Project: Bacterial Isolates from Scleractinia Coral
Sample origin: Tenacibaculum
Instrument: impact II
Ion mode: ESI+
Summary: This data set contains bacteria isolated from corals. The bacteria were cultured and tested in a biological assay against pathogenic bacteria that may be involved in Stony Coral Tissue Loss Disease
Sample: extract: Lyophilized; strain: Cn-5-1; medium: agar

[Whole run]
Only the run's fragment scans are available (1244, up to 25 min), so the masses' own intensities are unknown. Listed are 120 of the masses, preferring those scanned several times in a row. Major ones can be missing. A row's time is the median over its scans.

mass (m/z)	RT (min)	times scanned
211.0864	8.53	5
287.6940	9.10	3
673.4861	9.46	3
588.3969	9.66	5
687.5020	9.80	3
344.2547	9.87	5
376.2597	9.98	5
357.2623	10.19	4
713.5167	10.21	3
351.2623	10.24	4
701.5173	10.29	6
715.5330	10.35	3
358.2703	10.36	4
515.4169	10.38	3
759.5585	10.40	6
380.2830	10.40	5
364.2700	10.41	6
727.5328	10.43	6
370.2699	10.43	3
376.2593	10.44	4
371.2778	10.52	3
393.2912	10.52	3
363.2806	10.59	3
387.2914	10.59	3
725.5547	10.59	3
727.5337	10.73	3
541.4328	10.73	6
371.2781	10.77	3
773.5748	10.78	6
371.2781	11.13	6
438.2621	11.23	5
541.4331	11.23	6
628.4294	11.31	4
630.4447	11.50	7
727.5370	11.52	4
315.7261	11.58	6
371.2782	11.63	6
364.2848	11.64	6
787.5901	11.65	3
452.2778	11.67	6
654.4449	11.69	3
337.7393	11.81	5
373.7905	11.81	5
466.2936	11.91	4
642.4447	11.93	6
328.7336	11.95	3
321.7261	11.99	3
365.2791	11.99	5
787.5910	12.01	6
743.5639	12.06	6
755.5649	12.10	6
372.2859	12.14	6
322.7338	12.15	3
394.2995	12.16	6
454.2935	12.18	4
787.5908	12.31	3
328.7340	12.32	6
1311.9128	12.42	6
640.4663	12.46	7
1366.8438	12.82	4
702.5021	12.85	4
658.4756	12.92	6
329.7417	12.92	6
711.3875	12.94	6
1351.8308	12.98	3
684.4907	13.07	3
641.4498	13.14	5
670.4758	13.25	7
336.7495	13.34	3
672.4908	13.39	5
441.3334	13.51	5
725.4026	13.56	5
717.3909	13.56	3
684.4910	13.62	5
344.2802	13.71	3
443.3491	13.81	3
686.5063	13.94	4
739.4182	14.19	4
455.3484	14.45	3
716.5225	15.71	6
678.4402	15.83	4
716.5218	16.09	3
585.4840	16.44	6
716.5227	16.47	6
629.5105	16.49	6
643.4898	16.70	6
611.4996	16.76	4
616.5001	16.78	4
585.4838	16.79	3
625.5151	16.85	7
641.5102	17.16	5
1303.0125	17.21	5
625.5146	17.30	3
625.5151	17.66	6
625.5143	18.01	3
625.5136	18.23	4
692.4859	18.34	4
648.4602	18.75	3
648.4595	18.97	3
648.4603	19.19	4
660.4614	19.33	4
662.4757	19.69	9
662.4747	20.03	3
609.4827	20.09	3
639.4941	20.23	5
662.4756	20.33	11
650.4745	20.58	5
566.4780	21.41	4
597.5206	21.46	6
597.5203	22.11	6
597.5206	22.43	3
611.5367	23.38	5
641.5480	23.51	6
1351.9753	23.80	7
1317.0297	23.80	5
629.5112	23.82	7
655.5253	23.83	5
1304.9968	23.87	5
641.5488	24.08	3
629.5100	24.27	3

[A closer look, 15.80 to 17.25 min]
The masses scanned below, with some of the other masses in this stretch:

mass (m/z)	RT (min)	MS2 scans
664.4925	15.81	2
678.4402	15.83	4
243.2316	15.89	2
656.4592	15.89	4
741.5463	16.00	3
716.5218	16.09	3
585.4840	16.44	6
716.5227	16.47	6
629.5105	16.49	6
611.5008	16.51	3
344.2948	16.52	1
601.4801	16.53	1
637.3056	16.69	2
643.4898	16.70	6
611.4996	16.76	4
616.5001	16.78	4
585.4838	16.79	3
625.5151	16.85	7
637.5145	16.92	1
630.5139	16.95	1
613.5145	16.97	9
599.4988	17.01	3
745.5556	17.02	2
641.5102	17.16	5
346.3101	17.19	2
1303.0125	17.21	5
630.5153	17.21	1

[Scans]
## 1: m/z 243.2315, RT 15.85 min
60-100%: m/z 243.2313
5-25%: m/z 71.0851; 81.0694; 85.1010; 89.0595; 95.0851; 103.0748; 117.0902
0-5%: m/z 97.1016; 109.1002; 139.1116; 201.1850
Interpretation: [M+H]+ of C15H30O2; probably Pentadecanoic acid, CCCCCCCCCCCCCCC(=O)O or a near isomer.
Candidates for C15H30O2 [M+H]+, with the chance of each: Pentadecanoic acid, CCCCCCCCCCCCCCC(=O)O: 0.37 | Methyl tetradecanoate, CCCCCCCCCCCCCC(=O)OC: 0.07 | something else: 0.56
Assigned peaks: 243.2313 precursor | 201.1850 C12H25O2+ (loss of C3H6) | 117.0902 C6H13O2+ | 109.1002 C8H13+ | 103.0748 C5H11O2+ | 97.1016 C7H13+ | 95.0851 C7H11+ | 85.1010 C6H13+ | 81.0694 C6H9+ | 71.0851 C5H11+

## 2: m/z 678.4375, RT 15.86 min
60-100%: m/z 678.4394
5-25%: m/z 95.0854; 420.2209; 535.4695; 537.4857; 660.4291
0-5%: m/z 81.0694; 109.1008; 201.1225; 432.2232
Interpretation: Best ion formula, uncertain: C33H61N5NaO8+. Another ion of the same compound would help confirm this.
Assigned peaks: 678.4394 precursor | 660.4291 C33H59N5NaO7+ (loss of H2O) | 432.2232 C19H31N5NaO5+ | 420.2209 C18H31N5NaO5+ | 109.1008 C8H13+ | 95.0854 C7H11+ | 81.0694 C6H9+

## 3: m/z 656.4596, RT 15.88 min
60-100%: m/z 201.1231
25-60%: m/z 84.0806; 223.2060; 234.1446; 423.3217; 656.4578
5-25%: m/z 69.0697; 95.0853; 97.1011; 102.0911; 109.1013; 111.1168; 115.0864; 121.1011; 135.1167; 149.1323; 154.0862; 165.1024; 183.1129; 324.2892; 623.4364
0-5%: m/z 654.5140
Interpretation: C33H62N5O8+; most likely C33H61N5O8 as [M+H]+. No structure assigned.
Candidates for C33H61N5O8 [M+H]+, with the chance of each: CC(C)CCCCCCCCCC=CC(=O)N(O)CCCCCNC(=O)CCC(=O)N(O)CCCCCNC(=O)CCC(=O)NO: 0.44 | something else: 0.56
Assigned peaks: 656.4578 precursor | 423.3217 C24H43N2O4+ | 324.2892 C20H38NO2+ | 234.1446 C9H20N3O4+ | 223.2060 C15H27O+ | 183.1129 C9H15N2O2+ | 154.0862 C8H12NO2+ | 149.1323 C11H17+ | 135.1167 C10H15+ | 121.1011 C9H13+ | 115.0864 C5H11N2O+ | 111.1168 C8H15+ | 109.1013 C8H13+ | 102.0911 C5H12NO+ | 97.1011 C7H13+ | 95.0853 C7H11+ | 84.0806 C5H10N+ | 69.0697 C5H9+

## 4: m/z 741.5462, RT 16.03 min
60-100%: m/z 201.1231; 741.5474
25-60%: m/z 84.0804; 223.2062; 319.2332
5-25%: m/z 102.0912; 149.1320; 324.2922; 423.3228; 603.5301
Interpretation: Fragments with one fitting formula: 149.1320 C11H17+, 84.0804 C5H10N+. No confident formula. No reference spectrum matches.

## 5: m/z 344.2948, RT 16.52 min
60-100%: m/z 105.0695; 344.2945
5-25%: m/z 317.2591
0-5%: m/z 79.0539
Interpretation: Composition C23H38NO+; not identified further.
Assigned peaks: 344.2945 precursor | 105.0695 C8H9+

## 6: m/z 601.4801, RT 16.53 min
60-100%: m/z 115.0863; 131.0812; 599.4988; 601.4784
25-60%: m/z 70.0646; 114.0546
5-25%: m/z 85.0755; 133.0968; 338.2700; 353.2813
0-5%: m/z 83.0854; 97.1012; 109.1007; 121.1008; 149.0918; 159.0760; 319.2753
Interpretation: Fragments with one fitting formula: 133.0968 C5H13N2O2+, 131.0812 C5H11N2O2+, 115.0863 C5H11N2O+, 114.0546 C5H8NO2+, 85.0755 C4H9N2+, 70.0646 C4H8N+. No confident formula. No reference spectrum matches.

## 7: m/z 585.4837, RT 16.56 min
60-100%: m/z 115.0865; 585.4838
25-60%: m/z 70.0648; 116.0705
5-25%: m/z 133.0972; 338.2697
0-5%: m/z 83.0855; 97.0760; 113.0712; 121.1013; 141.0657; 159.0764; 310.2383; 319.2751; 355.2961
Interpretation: Best ion formula, uncertain: C33H65N2O6+. Likely class: Carboxylic acids and derivatives.
Assigned peaks: 585.4838 precursor | 355.2961 C20H39N2O3+ | 338.2697 C20H36NO3+ | 159.0764 C6H11N2O3+ | 133.0972 C5H13N2O2+ | 116.0705 C5H10NO2+ | 115.0865 C5H11N2O+ | 70.0648 C4H8N+

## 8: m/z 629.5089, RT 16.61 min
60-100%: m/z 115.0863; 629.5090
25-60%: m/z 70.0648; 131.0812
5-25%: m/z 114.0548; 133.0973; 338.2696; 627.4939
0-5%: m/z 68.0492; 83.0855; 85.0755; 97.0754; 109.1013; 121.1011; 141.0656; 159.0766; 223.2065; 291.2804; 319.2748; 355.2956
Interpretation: Best ion formula, uncertain: C35H69N2O7+.
Assigned peaks: 629.5090 precursor | 355.2956 C20H39N2O3+ | 338.2696 C20H36NO3+ | 319.2748 C20H35N2O+ | 159.0766 C6H11N2O3+ | 133.0973 C5H13N2O2+ | 131.0812 C5H11N2O2+ | 115.0863 C5H11N2O+ | 114.0548 C5H8NO2+ | 85.0755 C4H9N2+ | 70.0648 C4H8N+ | 68.0492 C4H6N+

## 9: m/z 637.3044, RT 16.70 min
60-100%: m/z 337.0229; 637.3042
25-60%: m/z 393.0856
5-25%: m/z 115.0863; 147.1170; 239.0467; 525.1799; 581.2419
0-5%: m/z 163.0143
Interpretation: Tentatively CC(C)(C)c1ccc(OP2(=O)OCC3(CO2)COP(=O)(Oc2ccc(C(C)(C)C)cc2C(C)(C)C)OC3)c(C(C)(C)C)c1 (C33H50O8P2, [M+H]+).
Candidates for C33H50O8P2 [M+H]+, with the chance of each: CC(C)(C)c1ccc(OP2(=O)OCC3(CO2)COP(=O)(Oc2ccc(C(C)(C)C)cc2C(C)(C)C)OC3)c(C(C)(C)C)c1: 0.62 | something else: 0.38
Assigned peaks: 637.3042 precursor | 581.2419 C29H43O8P2+ (loss of C4H8) | 525.1799 C25H35O8P2+ | 393.0856 C15H23O8P2+ | 337.0229 C11H15O8P2+ | 239.0467 C11H12O4P+ | 147.1170 C11H15+

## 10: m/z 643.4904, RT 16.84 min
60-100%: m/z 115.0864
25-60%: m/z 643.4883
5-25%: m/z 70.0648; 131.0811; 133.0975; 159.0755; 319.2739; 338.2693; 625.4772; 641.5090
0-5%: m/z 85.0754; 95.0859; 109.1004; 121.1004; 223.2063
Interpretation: Precursor loses H2O to 625.4772. Formula candidates: C35H67N2O8+ 0.66. The first would be C35H66N2O8 as [M+H]+. Under C35H67N2O8+: fragments: 625.4772 C35H65N2O7+, 338.2693 C20H36NO3+, 319.2739 C20H35N2O+, 159.0755 C6H11N2O3+, 133.0975 C5H13N2O2+, 131.0811 C5H11N2O2+, 115.0864 C5H11N2O+, 70.0648 C4H8N+. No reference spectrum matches.

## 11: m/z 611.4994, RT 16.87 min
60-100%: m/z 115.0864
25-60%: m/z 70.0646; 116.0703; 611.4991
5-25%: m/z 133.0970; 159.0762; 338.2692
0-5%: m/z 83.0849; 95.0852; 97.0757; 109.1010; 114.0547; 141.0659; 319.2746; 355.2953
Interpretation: C35H67N2O6+; most likely C35H66N2O6 as [M+H]+. No structure assigned. Likely class: Carboxylic acids and derivatives.
Assigned peaks: 611.4991 precursor | 355.2953 C20H39N2O3+ | 338.2692 C20H36NO3+ | 319.2746 C20H35N2O+ | 159.0762 C6H11N2O3+ | 133.0970 C5H13N2O2+ | 116.0703 C5H10NO2+ | 115.0864 C5H11N2O+ | 70.0646 C4H8N+

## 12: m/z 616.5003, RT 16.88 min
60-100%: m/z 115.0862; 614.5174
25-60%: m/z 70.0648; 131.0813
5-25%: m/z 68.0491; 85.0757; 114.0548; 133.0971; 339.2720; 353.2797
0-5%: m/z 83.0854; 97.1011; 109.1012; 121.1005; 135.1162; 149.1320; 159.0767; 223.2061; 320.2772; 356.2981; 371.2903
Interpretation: Fragments with one fitting formula: 133.0971 C5H13N2O2+, 131.0813 C5H11N2O2+, 115.0862 C5H11N2O+, 114.0548 C5H8NO2+, 85.0757 C4H9N2+, 70.0648 C4H8N+, 68.0491 C4H6N+. No confident formula. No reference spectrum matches.

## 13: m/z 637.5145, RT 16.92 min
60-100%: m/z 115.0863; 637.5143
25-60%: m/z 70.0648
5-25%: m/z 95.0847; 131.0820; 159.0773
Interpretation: Fragments with one fitting formula: 115.0863 C5H11N2O+, 95.0847 C7H11+, 70.0648 C4H8N+. Formula candidates: C37H69N2O6+ 0.19. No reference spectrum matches.

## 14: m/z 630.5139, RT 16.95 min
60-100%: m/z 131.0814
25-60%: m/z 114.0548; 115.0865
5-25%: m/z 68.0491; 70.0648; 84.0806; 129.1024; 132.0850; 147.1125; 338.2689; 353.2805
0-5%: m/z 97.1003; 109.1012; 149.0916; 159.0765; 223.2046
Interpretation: Fragments with one fitting formula: 147.1125 C6H15N2O2+, 131.0814 C5H11N2O2+, 115.0865 C5H11N2O+, 114.0548 C5H8NO2+, 84.0806 C5H10N+, 70.0648 C4H8N+, 68.0491 C4H6N+. No confident formula. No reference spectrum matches.

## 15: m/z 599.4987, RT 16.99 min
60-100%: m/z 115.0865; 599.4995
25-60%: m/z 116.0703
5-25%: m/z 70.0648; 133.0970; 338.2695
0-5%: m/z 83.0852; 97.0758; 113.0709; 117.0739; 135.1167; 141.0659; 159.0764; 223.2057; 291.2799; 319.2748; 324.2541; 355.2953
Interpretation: C34H67N2O6+; most likely C34H66N2O6 as [M+H]+. No structure assigned. Likely class: Carboxylic acids and derivatives.
Assigned peaks: 599.4995 precursor | 355.2953 C20H39N2O3+ | 338.2695 C20H36NO3+ | 324.2541 C19H34NO3+ | 319.2748 C20H35N2O+ | 159.0764 C6H11N2O3+ | 133.0970 C5H13N2O2+ | 116.0703 C5H10NO2+ | 115.0865 C5H11N2O+ | 70.0648 C4H8N+

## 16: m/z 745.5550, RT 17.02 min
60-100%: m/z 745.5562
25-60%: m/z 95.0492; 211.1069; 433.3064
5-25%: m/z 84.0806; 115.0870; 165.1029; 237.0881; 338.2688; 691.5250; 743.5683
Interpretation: Precursor loses 3 H2O to 691.5250. Fragments with one fitting formula: 115.0870 C5H11N2O+, 84.0806 C5H10N+. No confident formula. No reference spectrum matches.

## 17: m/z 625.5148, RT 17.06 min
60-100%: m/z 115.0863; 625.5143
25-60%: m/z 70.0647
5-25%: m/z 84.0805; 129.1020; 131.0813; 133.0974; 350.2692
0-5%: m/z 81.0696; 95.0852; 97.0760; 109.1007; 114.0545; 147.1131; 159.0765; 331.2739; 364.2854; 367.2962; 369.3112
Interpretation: C36H69N2O6+; most likely C36H68N2O6 as [M+H]+. No structure assigned. Likely class: Carboxylic acids and derivatives.
Assigned peaks: 625.5143 precursor | 350.2692 C21H36NO3+ | 159.0765 C6H11N2O3+ | 147.1131 C6H15N2O2+ | 133.0974 C5H13N2O2+ | 131.0813 C5H11N2O2+ | 129.1020 C6H13N2O+ | 115.0863 C5H11N2O+ | 114.0545 C5H8NO2+ | 84.0805 C5H10N+ | 70.0647 C4H8N+

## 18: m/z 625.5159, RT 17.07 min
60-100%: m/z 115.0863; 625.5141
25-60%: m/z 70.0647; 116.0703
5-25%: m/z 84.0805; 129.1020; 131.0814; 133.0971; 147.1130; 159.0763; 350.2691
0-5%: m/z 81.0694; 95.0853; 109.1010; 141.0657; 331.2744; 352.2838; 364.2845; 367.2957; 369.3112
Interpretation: C36H69N2O6+; most likely C36H68N2O6 as [M+H]+. No structure assigned. Likely class: Carboxylic acids and derivatives.
Assigned peaks: 625.5141 precursor | 350.2691 C21H36NO3+ | 159.0763 C6H11N2O3+ | 147.1130 C6H15N2O2+ | 133.0971 C5H13N2O2+ | 131.0814 C5H11N2O2+ | 129.1020 C6H13N2O+ | 116.0703 C5H10NO2+ | 115.0863 C5H11N2O+ | 84.0805 C5H10N+ | 70.0647 C4H8N+

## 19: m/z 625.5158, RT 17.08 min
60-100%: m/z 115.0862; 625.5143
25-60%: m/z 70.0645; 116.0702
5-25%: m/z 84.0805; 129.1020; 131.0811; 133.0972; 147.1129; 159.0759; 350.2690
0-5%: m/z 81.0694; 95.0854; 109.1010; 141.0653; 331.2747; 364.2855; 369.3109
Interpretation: C36H69N2O6+; most likely C36H68N2O6 as [M+H]+. No structure assigned. Likely class: Carboxylic acids and derivatives.
Assigned peaks: 625.5143 precursor | 350.2690 C21H36NO3+ | 159.0759 C6H11N2O3+ | 147.1129 C6H15N2O2+ | 133.0972 C5H13N2O2+ | 131.0811 C5H11N2O2+ | 129.1020 C6H13N2O+ | 116.0702 C5H10NO2+ | 115.0862 C5H11N2O+ | 84.0805 C5H10N+ | 70.0645 C4H8N+

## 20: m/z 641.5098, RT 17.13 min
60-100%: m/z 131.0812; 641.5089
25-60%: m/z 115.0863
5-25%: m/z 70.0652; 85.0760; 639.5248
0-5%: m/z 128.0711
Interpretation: Fragments with one fitting formula: 131.0812 C5H11N2O2+, 115.0863 C5H11N2O+, 85.0760 C4H9N2+, 70.0652 C4H8N+. Formula candidates: C36H69N2O7+ 0.27. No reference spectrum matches.

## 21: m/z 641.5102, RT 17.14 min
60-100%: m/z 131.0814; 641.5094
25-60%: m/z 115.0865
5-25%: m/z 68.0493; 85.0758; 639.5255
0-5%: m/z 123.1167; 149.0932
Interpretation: Fragments with one fitting formula: 131.0814 C5H11N2O2+, 115.0865 C5H11N2O+, 85.0758 C4H9N2+, 68.0493 C4H6N+. Formula candidates: C36H69N2O7+ 0.30. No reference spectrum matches.

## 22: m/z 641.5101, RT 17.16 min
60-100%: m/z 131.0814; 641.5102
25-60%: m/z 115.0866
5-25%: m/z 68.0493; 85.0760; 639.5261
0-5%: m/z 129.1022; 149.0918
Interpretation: Fragments with one fitting formula: 131.0814 C5H11N2O2+, 115.0866 C5H11N2O+, 85.0760 C4H9N2+, 68.0493 C4H6N+. Formula candidates: C36H69N2O7+ 0.30. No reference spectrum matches.

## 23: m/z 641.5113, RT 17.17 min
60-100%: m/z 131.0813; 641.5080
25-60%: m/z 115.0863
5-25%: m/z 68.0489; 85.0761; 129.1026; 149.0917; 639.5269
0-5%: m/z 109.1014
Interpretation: Fragments with one fitting formula: 149.0917 C5H13N2O3+, 131.0813 C5H11N2O2+, 129.1026 C6H13N2O+, 115.0863 C5H11N2O+, 85.0761 C4H9N2+, 68.0489 C4H6N+. Formula candidates: C36H69N2O7+ 0.23. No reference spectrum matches.

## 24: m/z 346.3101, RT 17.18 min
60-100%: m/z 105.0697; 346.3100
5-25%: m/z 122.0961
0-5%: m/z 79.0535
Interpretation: C23H40NO+; most likely C23H39NO as [M+H]+. No structure assigned. Likely class: Fatty Acyls.
Assigned peaks: 346.3100 precursor | 122.0961 C8H12N+ | 105.0697 C8H9+

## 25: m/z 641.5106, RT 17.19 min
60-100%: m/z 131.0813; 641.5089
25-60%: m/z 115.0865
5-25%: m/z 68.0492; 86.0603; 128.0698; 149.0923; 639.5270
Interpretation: Fragments with one fitting formula: 131.0813 C5H11N2O2+, 115.0865 C5H11N2O+, 86.0603 C4H8NO+, 68.0492 C4H6N+. Formula candidates: C36H69N2O7+ 0.31. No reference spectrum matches.

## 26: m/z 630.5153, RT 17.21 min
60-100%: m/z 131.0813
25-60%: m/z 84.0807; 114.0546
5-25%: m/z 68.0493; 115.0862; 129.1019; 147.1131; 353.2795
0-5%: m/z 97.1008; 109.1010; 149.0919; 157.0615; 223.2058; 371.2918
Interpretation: Fragments with one fitting formula: 131.0813 C5H11N2O2+, 115.0862 C5H11N2O+, 114.0546 C5H8NO2+, 84.0807 C5H10N+, 68.0493 C4H6N+. No confident formula. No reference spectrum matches.

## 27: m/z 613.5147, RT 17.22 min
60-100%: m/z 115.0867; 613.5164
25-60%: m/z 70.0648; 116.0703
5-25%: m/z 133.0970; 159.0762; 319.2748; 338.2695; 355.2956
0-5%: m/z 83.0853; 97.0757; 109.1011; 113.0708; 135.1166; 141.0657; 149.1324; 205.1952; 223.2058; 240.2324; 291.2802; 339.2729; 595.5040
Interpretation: C35H69N2O6+; most likely C35H68N2O6 as [M+H]+. No structure assigned. Likely class: Carboxylic acids and derivatives.
Candidates for C35H68N2O6 [M+H]+, with the chance of each: CC(C)CCCCCCCCCC(O)CC(=O)OC(CCCCCCCCCC(C)C)CC(=O)NC(CCCN)C(=O)O (in silico): 0.17 | something else: 0.83
Assigned peaks: 613.5164 precursor | 355.2956 C20H39N2O3+ | 338.2695 C20H36NO3+ | 319.2748 C20H35N2O+ | 159.0762 C6H11N2O3+ | 133.0970 C5H13N2O2+ | 116.0703 C5H10NO2+ | 115.0867 C5H11N2O+ | 113.0708 C5H9N2O+ | 97.0757 C5H9N2+ | 70.0648 C4H8N+

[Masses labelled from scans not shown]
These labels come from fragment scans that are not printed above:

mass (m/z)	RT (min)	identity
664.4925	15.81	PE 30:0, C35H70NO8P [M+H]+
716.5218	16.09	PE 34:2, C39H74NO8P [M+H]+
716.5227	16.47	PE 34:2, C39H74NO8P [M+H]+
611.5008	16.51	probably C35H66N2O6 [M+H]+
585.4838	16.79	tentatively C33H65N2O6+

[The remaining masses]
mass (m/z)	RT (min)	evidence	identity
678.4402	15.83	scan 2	tentatively C33H61N5NaO8+
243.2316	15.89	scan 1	likely Pentadecanoic acid or an isomer, C15H30O2 [M+H]+
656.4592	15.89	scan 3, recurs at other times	probably C33H61N5O8 [M+H]+ (perhaps background, or a peak's tail)
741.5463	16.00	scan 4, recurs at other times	unassigned (perhaps background, or a peak's tail)
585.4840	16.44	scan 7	tentatively C33H65N2O6+
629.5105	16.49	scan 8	tentatively C35H69N2O7+
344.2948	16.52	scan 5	C23H38NO+
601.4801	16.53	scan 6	unassigned
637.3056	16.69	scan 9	tentatively CC(C)(C)c1ccc(OP2(=O)OCC3(CO2)COP(=O)(Oc2ccc(C(C)(C)C)cc2C(C)(C)C)OC3)c(C(C)(C)C)c1, C33H50O8P2 [M+H]+, usually a lab contaminant
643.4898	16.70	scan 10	unassigned
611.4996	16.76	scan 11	probably C35H66N2O6 [M+H]+
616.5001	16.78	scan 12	unassigned
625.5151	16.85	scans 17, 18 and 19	probably C36H68N2O6 [M+H]+
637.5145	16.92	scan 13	unassigned
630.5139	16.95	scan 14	unassigned
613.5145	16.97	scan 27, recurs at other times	probably C35H68N2O6 [M+H]+ (perhaps background, or a peak's tail)
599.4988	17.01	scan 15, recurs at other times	probably C34H66N2O6 [M+H]+ (perhaps background, or a peak's tail)
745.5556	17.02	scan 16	unassigned
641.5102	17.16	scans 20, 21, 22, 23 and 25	unassigned
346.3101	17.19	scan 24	probably C23H39NO [M+H]+
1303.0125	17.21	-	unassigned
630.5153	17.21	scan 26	unassigned